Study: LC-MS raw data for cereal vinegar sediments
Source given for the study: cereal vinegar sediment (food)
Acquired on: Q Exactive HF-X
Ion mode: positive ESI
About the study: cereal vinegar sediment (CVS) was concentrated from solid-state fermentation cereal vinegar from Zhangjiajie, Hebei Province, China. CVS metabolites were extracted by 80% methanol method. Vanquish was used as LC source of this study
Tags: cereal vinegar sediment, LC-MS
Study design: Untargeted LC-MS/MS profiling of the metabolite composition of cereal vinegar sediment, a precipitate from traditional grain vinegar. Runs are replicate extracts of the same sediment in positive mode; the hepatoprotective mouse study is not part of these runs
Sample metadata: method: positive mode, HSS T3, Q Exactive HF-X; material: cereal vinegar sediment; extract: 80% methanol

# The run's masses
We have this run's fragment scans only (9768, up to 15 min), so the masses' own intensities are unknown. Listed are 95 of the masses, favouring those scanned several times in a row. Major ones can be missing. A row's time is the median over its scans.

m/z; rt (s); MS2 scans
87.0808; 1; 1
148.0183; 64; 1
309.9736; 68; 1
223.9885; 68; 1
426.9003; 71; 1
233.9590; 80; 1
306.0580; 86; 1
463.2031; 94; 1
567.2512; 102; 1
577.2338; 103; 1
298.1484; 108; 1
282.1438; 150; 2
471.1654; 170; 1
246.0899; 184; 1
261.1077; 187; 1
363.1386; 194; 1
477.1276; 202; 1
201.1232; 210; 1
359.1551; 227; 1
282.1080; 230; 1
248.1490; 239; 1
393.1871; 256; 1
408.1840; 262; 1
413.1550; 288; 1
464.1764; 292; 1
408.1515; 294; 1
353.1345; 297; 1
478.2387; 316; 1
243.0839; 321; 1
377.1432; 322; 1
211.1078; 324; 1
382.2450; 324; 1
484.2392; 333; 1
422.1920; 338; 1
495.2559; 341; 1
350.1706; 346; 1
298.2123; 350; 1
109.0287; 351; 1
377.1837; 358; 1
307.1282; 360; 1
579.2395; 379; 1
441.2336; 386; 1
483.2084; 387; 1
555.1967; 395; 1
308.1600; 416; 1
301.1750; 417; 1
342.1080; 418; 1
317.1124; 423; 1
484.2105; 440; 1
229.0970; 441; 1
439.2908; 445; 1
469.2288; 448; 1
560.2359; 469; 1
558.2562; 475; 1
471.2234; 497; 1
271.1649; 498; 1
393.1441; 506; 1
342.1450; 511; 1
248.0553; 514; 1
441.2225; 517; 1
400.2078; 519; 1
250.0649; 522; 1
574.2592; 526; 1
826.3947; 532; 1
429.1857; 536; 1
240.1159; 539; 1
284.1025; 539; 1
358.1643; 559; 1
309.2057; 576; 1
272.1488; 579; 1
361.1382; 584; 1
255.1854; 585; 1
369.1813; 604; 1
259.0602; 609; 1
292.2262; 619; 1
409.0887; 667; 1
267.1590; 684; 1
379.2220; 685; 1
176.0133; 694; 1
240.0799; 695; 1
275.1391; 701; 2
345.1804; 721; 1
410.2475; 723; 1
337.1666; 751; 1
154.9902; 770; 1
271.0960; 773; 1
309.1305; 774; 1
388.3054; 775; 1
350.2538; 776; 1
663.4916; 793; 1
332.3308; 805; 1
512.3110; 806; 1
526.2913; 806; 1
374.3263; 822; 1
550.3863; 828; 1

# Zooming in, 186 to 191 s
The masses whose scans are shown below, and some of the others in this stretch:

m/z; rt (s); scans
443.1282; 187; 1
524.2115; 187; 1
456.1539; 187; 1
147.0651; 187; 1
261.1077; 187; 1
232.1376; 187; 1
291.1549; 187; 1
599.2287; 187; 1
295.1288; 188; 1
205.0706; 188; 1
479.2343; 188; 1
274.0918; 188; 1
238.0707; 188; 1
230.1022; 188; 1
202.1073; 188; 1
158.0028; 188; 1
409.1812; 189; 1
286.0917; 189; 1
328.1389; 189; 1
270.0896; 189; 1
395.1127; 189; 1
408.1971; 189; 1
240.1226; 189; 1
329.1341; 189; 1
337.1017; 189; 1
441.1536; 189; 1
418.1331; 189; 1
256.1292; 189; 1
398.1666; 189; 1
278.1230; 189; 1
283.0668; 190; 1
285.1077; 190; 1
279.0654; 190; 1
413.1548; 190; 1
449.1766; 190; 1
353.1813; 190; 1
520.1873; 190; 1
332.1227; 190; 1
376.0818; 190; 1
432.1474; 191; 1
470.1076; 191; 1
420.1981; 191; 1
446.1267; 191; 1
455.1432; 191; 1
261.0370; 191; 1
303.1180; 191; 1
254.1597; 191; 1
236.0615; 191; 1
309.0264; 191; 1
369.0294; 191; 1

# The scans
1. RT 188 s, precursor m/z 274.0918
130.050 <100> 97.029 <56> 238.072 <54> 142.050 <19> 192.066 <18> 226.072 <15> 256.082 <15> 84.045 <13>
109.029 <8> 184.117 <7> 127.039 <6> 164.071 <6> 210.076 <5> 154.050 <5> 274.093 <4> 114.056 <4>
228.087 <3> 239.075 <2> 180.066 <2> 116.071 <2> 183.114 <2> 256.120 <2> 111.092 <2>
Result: Composition C11H16NO7+; not identified further. Likely class: Carboxylic acids and derivatives.
Candidates for C11H17NO8 [M+H-H2O]+, with the chance of each:
N-Fructosyl pyroglutamate, O=C(O)C1CCC(=O)N1CC1(O)OC(CO)C(O)C1O: 0.12
O=C(O)C1CCC(=O)N1CC1(O)OCC(O)C(O)C1O: 0.07
O=C(CN1C(=O)CCC1C(=O)O)C(O)C(O)C(O)CO: 0.04
none of these: 0.77
Peak formulas, by exact mass:
84.045 = C4H6NO+ (loss of C7H10O6)
97.029 = C5H5O2+ (loss of C6H11NO5)
109.029 = C6H5O2+ (loss of C5H11NO5)
114.056 = C5H8NO2+ (loss of C6H8O5)
127.039 = C6H7O3+ (loss of C5H9NO4)
130.050 = C5H8NO3+ (loss of C6H8O4)
142.050 = C6H8NO3+ (loss of C5H8O4)
154.050 = C7H8NO3+ (loss of C4H8O4)
164.071 = C9H10NO2+ (loss of C2H6O5)
192.066 = C10H10NO3+
210.076 = C10H12NO4+ (loss of CH2O2 + H2O)
226.072 = C10H12NO5+ (loss of CH4O2)
238.072 = C11H12NO5+ (loss of 2 H2O)
256.082 = C11H14NO6+ (loss of H2O)
274.093 = C11H16NO7+ precursor

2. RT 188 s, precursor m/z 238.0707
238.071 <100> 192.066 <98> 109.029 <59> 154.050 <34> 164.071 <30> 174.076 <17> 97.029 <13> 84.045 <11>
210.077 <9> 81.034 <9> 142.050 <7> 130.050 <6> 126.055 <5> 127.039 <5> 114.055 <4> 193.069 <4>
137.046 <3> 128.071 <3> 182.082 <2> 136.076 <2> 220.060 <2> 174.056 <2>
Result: Composition C11H12NO5+; not identified further. Likely class: Carboxylic acids and derivatives.
Peak formulas, by exact mass:
81.034 = C5H5O+ (loss of C6H7NO4)
84.045 = C4H6NO+ (loss of C7H6O4)
97.029 = C5H5O2+ (loss of C6H7NO3)
109.029 = C6H5O2+ (loss of C5H7NO3)
114.055 = C5H8NO2+ (loss of C6H4O3)
126.055 = C6H8NO2+ (loss of C5H4O3)
127.039 = C6H7O3+ (loss of C5H5NO2)
130.050 = C5H8NO3+ (loss of C6H4O2)
142.050 = C6H8NO3+ (loss of C5H4O2)
154.050 = C7H8NO3+ (loss of C4H4O2)
164.071 = C9H10NO2+ (loss of C2H2O3)
192.066 = C10H10NO3+ (loss of CH2O2)
210.077 = C10H12NO4+ (loss of CO)
238.071 = C11H12NO5+ precursor

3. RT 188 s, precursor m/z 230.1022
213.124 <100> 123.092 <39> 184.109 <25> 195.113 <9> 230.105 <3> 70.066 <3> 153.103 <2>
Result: Best ion formula, uncertain: C10H16NO5+. This scan alone may not settle the call. Much of the strong signal is not assigned to this ion.

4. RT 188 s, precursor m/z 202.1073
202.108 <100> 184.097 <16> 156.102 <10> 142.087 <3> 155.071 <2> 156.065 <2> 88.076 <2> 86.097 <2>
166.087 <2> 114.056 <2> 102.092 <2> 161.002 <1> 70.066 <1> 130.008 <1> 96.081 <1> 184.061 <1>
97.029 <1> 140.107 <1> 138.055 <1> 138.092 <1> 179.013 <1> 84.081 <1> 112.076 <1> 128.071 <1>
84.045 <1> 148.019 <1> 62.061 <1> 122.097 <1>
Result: Composition C9H16NO4+; not identified further.
Peak formulas, by exact mass:
70.066 = C4H8N+ (loss of C5H8O4)
84.045 = C4H6NO+ (loss of C5H10O3)
84.081 = C5H10N+ (loss of C4H6O4)
86.097 = C5H12N+ (loss of C4H4O4)
88.076 = C4H10NO+ (loss of C5H6O3)
96.081 = C6H10N+ (loss of C3H6O4)
97.029 = C5H5O2+ (loss of C4H11NO2)
102.092 = C5H12NO+ (loss of C4H4O3)
112.076 = C6H10NO+ (loss of C3H6O3)
114.056 = C5H8NO2+ (loss of C4H8O2)
128.071 = C6H10NO2+ (loss of C3H6O2)
138.055 = C7H8NO2+
138.092 = C8H12NO+ (loss of CH2O2 + H2O)
140.107 = C8H14NO+ (loss of CH2O3)
142.087 = C7H12NO2+ (loss of C2H4O2)
155.071 = C8H11O3+ (loss of CH5NO)
156.065 = C7H10NO3+ (loss of C2H6O)
156.102 = C8H14NO2+ (loss of CH2O2)
166.087 = C9H12NO2+ (loss of 2 H2O)
184.097 = C9H14NO3+ (loss of H2O)
202.108 = C9H16NO4+ precursor

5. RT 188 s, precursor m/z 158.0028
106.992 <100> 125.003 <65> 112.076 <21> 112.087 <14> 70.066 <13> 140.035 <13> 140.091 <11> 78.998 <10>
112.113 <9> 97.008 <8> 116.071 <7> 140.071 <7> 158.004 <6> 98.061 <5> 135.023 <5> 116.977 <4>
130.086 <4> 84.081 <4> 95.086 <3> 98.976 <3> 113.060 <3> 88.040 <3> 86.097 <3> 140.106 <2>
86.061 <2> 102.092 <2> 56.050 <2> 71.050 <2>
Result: Formula: undetermined. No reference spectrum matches.

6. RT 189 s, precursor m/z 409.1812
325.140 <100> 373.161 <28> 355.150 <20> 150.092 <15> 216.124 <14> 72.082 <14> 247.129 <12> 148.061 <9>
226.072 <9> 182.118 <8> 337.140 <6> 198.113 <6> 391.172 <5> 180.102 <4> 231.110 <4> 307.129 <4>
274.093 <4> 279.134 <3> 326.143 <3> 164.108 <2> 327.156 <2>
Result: Ion C16H29N2O10+, likely [M+H]+ of C16H28N2O10; structure open. Likely class: Carboxylic acids and derivatives.
Candidates for C16H28N2O10 [M+H]+, with the chance of each:
N-(1-deoxyfructos-1-yl)-valyl-glutamate, CC(C)C(NCC1(O)OCC(O)C(O)C1O)C(=O)NC(CCC(=O)O)C(=O)O: 0.11
N-(1-deoxyfructos-1-yl)-isoleucyl-aspartate, CCC(C)C(NCC1(O)OCC(O)C(O)C1O)C(=O)NC(CC(=O)O)C(=O)O: 0.03
CC(C)C(NCC(=O)C(O)C(O)C(O)CO)C(=O)NC(CCC(=O)O)C(=O)O (in silico): 0.03
none of these: 0.83
Peak formulas, by exact mass:
72.082 = C4H10N+
148.061 = C5H10NO4+
150.092 = C9H12NO+
180.102 = C10H14NO2+
182.118 = C10H16NO2+
198.113 = C10H16NO3+
216.124 = C10H18NO4+ (loss of C6H11NO6)
247.129 = C10H19N2O5+ (loss of C6H10O5)
325.140 = C15H21N2O6+
337.140 = C16H21N2O6+
373.161 = C16H25N2O8+ (loss of 2 H2O)
391.172 = C16H27N2O9+ (loss of H2O)

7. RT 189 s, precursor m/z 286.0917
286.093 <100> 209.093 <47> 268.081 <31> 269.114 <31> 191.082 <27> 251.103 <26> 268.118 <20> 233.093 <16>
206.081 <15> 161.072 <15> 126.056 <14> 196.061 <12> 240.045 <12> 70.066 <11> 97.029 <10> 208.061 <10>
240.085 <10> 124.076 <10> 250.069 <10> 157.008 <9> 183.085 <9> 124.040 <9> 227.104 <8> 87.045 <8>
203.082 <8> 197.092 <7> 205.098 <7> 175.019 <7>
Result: Likely calcium adduct ion: CaC7H19N4O4Na+.

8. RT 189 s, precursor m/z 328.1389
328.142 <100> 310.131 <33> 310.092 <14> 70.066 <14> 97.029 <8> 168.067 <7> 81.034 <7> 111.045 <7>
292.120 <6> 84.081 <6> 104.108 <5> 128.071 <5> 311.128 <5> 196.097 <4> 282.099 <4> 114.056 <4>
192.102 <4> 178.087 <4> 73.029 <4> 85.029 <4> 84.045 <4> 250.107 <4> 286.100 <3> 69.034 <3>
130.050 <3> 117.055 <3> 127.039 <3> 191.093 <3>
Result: Composition C15H22NO7+; not identified further.
Peak formulas, by exact mass:
69.034 = C4H5O+
70.066 = C4H8N+
73.029 = C3H5O2+
81.034 = C5H5O+
84.045 = C4H6NO+
84.081 = C5H10N+
85.029 = C4H5O2+
97.029 = C5H5O2+
104.108 = C5H14NO+
111.045 = C6H7O2+
114.056 = C5H8NO2+
117.055 = C5H9O3+
127.039 = C6H7O3+
128.071 = C6H10NO2+
130.050 = C5H8NO3+ (loss of C10H14O4)
168.067 = C8H10NO3+ (loss of C7H12O4)
178.087 = C10H12NO2+ (loss of C5H10O5)
191.093 = C8H15O5+ (loss of C7H7NO2)
192.102 = C11H14NO2+ (loss of C4H8O5)
196.097 = C10H14NO3+ (loss of C5H8O4)
250.107 = C13H16NO4+ (loss of C2H6O3)
282.099 = C13H16NO6+ (loss of C2H6O)
292.120 = C15H18NO5+ (loss of 2 H2O)
328.142 = C15H22NO7+ precursor

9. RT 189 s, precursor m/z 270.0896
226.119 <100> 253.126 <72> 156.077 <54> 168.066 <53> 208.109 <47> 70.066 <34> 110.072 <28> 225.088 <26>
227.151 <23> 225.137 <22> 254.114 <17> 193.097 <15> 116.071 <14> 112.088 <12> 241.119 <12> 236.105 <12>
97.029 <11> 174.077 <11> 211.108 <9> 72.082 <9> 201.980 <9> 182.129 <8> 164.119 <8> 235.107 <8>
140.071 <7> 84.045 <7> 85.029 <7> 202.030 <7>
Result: By mass alone: 168.066 C8H10NO3+, 164.119 C9H14N3+, 156.077 C6H10N3O2+, 140.071 C7H10NO2+, 116.071 C5H10NO2+, 112.088 C5H10N3+, 110.072 C5H8N3+, 97.029 C5H5O2+, 85.029 C4H5O2+, 84.045 C4H6NO+, 72.082 C4H10N+, 70.066 C4H8N+. Commonly read as 110.072 (histidine immonium), 70.066 (proline immonium), though other structures fit. Formula: undetermined. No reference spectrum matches.

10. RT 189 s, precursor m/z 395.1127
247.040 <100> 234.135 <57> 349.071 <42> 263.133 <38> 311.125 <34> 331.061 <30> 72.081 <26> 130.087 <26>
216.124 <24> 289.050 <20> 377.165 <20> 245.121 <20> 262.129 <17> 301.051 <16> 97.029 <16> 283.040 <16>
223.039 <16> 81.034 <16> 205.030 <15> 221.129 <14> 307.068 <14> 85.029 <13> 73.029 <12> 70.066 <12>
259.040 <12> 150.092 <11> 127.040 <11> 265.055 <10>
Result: By mass alone: 150.092 C9H12NO+, 130.087 C6H12NO2+, 127.040 C6H7O3+, 97.029 C5H5O2+, 85.029 C4H5O2+, 81.034 C5H5O+, 73.029 C3H5O2+, 72.081 C4H10N+, 70.066 C4H8N+. Formula: undetermined. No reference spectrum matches.

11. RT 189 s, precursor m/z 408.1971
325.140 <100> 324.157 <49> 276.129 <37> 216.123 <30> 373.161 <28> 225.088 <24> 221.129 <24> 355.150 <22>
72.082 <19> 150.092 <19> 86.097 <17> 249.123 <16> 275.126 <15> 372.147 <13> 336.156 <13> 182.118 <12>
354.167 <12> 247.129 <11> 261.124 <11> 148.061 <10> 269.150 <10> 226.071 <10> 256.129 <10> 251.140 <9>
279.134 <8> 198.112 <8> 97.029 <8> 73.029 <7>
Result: Precursor loses H2O + NH3 to 373.161, 3 H2O to 354.167. By mass alone: 150.092 C9H12NO+, 148.061 C5H10NO4+, 97.029 C5H5O2+, 86.097 C5H12N+, 73.029 C3H5O2+, 72.082 C4H10N+. Commonly read as 86.097 (leucine or isoleucine immonium), though other structures fit. Formula: undetermined. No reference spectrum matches.

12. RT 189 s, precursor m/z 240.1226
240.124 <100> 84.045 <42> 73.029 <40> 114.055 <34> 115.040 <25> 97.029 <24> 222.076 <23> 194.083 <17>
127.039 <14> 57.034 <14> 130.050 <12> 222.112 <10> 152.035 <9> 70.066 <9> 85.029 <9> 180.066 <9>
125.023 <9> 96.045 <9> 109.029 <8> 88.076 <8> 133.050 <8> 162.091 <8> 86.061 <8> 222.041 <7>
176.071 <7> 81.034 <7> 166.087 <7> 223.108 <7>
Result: Best ion formula, uncertain: C12H18NO4+.
Peak formulas, by exact mass:
57.034 = C3H5O+ (loss of C9H13NO3)
70.066 = C4H8N+ (loss of C8H10O4)
73.029 = C3H5O2+ (loss of C9H13NO2)
81.034 = C5H5O+ (loss of C7H13NO3)
84.045 = C4H6NO+ (loss of C8H12O3)
85.029 = C4H5O2+ (loss of C8H13NO2)
86.061 = C4H8NO+ (loss of C8H10O3)
88.076 = C4H10NO+ (loss of C8H8O3)
96.045 = C5H6NO+ (loss of C7H12O3)
97.029 = C5H5O2+ (loss of C7H13NO2)
109.029 = C6H5O2+ (loss of C6H13NO2)
114.055 = C5H8NO2+ (loss of C7H10O2)
115.040 = C5H7O3+ (loss of C7H11NO)
125.023 = C6H5O3+ (loss of C6H13NO)
127.039 = C6H7O3+ (loss of C6H11NO)
130.050 = C5H8NO3+ (loss of C7H10O)
133.050 = C5H9O4+ (loss of C7H9N)
152.035 = C7H6NO3+ (loss of C5H12O)
162.091 = C10H12NO+ (loss of C2H6O3)
166.087 = C9H12NO2+ (loss of C3H6O2)
176.071 = C10H10NO2+
180.066 = C9H10NO3+ (loss of C3H8O)
240.124 = C12H18NO4+ precursor

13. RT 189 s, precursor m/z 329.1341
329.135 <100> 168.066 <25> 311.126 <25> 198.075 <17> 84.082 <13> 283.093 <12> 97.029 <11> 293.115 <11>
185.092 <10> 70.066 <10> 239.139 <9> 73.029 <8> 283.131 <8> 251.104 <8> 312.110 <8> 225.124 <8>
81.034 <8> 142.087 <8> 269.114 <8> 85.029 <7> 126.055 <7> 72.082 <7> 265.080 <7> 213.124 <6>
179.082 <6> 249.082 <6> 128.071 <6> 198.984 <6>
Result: Best ion formula, uncertain: C14H21N2O7+.
Peak formulas, by exact mass:
70.066 = C4H8N+
72.082 = C4H10N+
73.029 = C3H5O2+
81.034 = C5H5O+
84.082 = C5H10N+
85.029 = C4H5O2+
97.029 = C5H5O2+
126.055 = C6H8NO2+
128.071 = C6H10NO2+
142.087 = C7H12NO2+ (loss of C7H9NO5)
168.066 = C8H10NO3+ (loss of C6H11NO4)
179.082 = C9H11N2O2+ (loss of C5H10O5)
185.092 = C8H13N2O3+ (loss of C6H8O4)
213.124 = C10H17N2O3+ (loss of C4H4O4)
225.124 = C11H17N2O3+ (loss of C3H4O4)
239.139 = C12H19N2O3+ (loss of C2H2O4)
251.104 = C12H15N2O4+ (loss of C2H6O3)
269.114 = C12H17N2O5+ (loss of C2H4O2)
283.093 = C12H15N2O6+ (loss of C2H6O)
283.131 = C13H19N2O5+ (loss of CH2O2)
293.115 = C14H17N2O5+ (loss of 2 H2O)
312.110 = C14H18NO7+ (loss of NH3)
329.135 = C14H21N2O7+ precursor

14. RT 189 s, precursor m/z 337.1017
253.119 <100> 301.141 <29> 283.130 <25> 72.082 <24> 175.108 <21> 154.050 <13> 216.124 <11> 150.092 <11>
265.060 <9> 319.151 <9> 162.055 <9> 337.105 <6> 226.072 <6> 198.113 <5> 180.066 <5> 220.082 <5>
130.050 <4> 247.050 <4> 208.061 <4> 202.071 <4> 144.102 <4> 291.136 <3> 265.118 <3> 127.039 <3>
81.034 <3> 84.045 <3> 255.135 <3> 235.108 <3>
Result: By mass alone: 154.050 C7H8NO3+, 150.092 C9H12NO+, 72.082 C4H10N+. Candidate ion formulas, none certain: C15H17N2O7+ 0.21. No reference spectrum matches.

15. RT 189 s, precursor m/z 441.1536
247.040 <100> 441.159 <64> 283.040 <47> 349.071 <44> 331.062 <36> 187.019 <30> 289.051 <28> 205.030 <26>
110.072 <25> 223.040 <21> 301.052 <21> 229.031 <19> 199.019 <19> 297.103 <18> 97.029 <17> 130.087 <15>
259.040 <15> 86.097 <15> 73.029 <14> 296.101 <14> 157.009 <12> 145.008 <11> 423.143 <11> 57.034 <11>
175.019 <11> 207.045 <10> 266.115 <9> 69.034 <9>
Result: By mass alone: 130.087 C6H12NO2+, 110.072 C5H8N3+, 97.029 C5H5O2+, 86.097 C5H12N+, 73.029 C3H5O2+, 69.034 C4H5O+. Commonly read as 110.072 (histidine immonium), 86.097 (leucine or isoleucine immonium), though other structures fit. Formula: undetermined. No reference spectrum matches.

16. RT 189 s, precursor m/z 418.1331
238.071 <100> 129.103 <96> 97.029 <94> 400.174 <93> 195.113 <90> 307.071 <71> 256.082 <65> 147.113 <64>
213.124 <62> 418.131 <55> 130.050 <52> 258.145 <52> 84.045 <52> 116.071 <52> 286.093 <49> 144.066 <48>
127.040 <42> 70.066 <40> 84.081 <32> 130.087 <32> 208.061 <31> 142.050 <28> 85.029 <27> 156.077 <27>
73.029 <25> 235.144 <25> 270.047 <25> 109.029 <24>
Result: Precursor loses C5H8O4 to 286.093, C6H10O5 to 256.082, C6H12O6 to 238.071. By mass alone: 156.077 C6H10N3O2+, 147.113 C6H15N2O2+, 144.066 C6H10NO3+, 142.050 C6H8NO3+, 130.087 C6H12NO2+, 130.050 C5H8NO3+, 129.103 C6H13N2O+, 127.040 C6H7O3+, 116.071 C5H10NO2+, 109.029 C6H5O2+, 97.029 C5H5O2+, 85.029 C4H5O2+, 84.081 C5H10N+, 84.045 C4H6NO+, 73.029 C3H5O2+, 70.066 C4H8N+. Commonly read as 84.081 (lysine or pipecolate immonium), 84.045 (glutamate or glutamine fragment), 70.066 (proline immonium), though other structures fit. Formula: undetermined. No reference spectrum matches.

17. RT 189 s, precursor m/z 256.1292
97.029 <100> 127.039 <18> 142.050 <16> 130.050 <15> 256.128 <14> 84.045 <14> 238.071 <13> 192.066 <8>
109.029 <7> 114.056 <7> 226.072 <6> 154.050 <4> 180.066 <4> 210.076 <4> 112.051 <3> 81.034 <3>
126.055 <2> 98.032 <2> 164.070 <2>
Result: Best ion formula, uncertain: C11H18N3O4+.
Peak formulas, by exact mass:
84.045 = C4H6NO+ (loss of C7H12N2O3)
97.029 = C5H5O2+ (loss of C6H13N3O2)
109.029 = C6H5O2+ (loss of C5H13N3O2)
114.056 = C5H8NO2+ (loss of C6H10N2O2)
127.039 = C6H7O3+ (loss of C5H11N3O)
130.050 = C5H8NO3+ (loss of C6H10N2O)
142.050 = C6H8NO3+ (loss of C5H10N2O)
154.050 = C7H8NO3+ (loss of C4H10N2O)
192.066 = C10H10NO3+
256.128 = C11H18N3O4+ precursor

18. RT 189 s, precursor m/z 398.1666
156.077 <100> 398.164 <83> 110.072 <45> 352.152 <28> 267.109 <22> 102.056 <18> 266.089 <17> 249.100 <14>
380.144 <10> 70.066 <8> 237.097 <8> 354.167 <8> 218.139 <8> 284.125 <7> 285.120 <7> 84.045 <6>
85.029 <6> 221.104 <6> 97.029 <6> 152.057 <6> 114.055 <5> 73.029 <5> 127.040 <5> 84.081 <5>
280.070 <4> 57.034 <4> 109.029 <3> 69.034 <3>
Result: By mass alone: 156.077 C6H10N3O2+, 110.072 C5H8N3+, 102.056 C4H8NO2+, 97.029 C5H5O2+, 85.029 C4H5O2+, 84.045 C4H6NO+, 70.066 C4H8N+. Commonly read as 110.072 (histidine immonium), though other structures fit. Candidate ion formulas, none certain: C16H24N5O7+ 0.40. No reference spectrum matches.

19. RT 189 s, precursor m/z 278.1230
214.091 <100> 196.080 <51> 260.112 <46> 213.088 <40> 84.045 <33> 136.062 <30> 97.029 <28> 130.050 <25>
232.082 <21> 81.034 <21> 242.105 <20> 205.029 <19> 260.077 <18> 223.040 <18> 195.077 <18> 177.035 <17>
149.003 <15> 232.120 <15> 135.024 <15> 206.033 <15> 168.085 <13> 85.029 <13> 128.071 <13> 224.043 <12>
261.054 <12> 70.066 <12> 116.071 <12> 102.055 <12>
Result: Best ion formula, uncertain: C11H20NO7+.

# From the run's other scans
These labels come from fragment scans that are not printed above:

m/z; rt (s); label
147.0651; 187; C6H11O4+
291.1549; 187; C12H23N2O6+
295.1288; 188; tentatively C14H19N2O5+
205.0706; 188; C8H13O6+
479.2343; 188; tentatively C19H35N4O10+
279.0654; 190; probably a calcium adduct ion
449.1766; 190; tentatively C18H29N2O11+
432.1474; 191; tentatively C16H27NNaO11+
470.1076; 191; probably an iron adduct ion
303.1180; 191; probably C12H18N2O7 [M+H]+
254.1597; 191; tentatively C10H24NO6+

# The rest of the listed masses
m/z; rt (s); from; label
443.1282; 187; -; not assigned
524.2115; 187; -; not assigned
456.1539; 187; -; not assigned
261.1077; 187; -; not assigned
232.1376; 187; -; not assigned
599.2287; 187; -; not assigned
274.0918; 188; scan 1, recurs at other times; C11H16NO7+ (perhaps background, or a peak's tail)
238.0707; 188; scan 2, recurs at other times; C11H12NO5+ (perhaps background, or a peak's tail)
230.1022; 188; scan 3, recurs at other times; tentatively C10H16NO5+ (the spectrum may be mixed) (perhaps background, or a peak's tail)
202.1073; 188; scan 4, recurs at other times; C9H16NO4+ (perhaps background, or a peak's tail)
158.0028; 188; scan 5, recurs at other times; not assigned (perhaps background, or a peak's tail)
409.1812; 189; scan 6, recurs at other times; probably C16H28N2O10 [M+H]+ (perhaps background, or a peak's tail)
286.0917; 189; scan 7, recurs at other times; probably a calcium adduct ion (perhaps background, or a peak's tail)
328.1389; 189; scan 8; C15H22NO7+
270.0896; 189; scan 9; not assigned
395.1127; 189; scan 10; not assigned
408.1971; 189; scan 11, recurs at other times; not assigned (perhaps background, or a peak's tail)
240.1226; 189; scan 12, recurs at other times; tentatively C12H18NO4+ (perhaps background, or a peak's tail)
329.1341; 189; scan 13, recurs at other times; tentatively C14H21N2O7+ (perhaps background, or a peak's tail)
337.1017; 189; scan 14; not assigned
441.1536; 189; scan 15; not assigned
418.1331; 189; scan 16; not assigned
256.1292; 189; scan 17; tentatively C11H18N3O4+
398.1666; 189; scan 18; not assigned
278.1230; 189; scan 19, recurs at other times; tentatively C11H20NO7+ (perhaps background, or a peak's tail)
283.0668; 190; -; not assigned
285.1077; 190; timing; probably [M+H-H2O]+ of the molecule that gives 303.1180 (C12H18N2O7)
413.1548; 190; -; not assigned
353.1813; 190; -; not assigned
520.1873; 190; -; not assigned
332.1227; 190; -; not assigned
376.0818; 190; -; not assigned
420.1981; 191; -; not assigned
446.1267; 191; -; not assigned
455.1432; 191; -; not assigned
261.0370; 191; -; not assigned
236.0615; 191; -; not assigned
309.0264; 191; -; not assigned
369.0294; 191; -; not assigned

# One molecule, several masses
- At 191 s, 2 masses probably come from one molecule, C12H18N2O7: 303.1180 [M+H]+ and 285.1077 [M+H-H2O]+.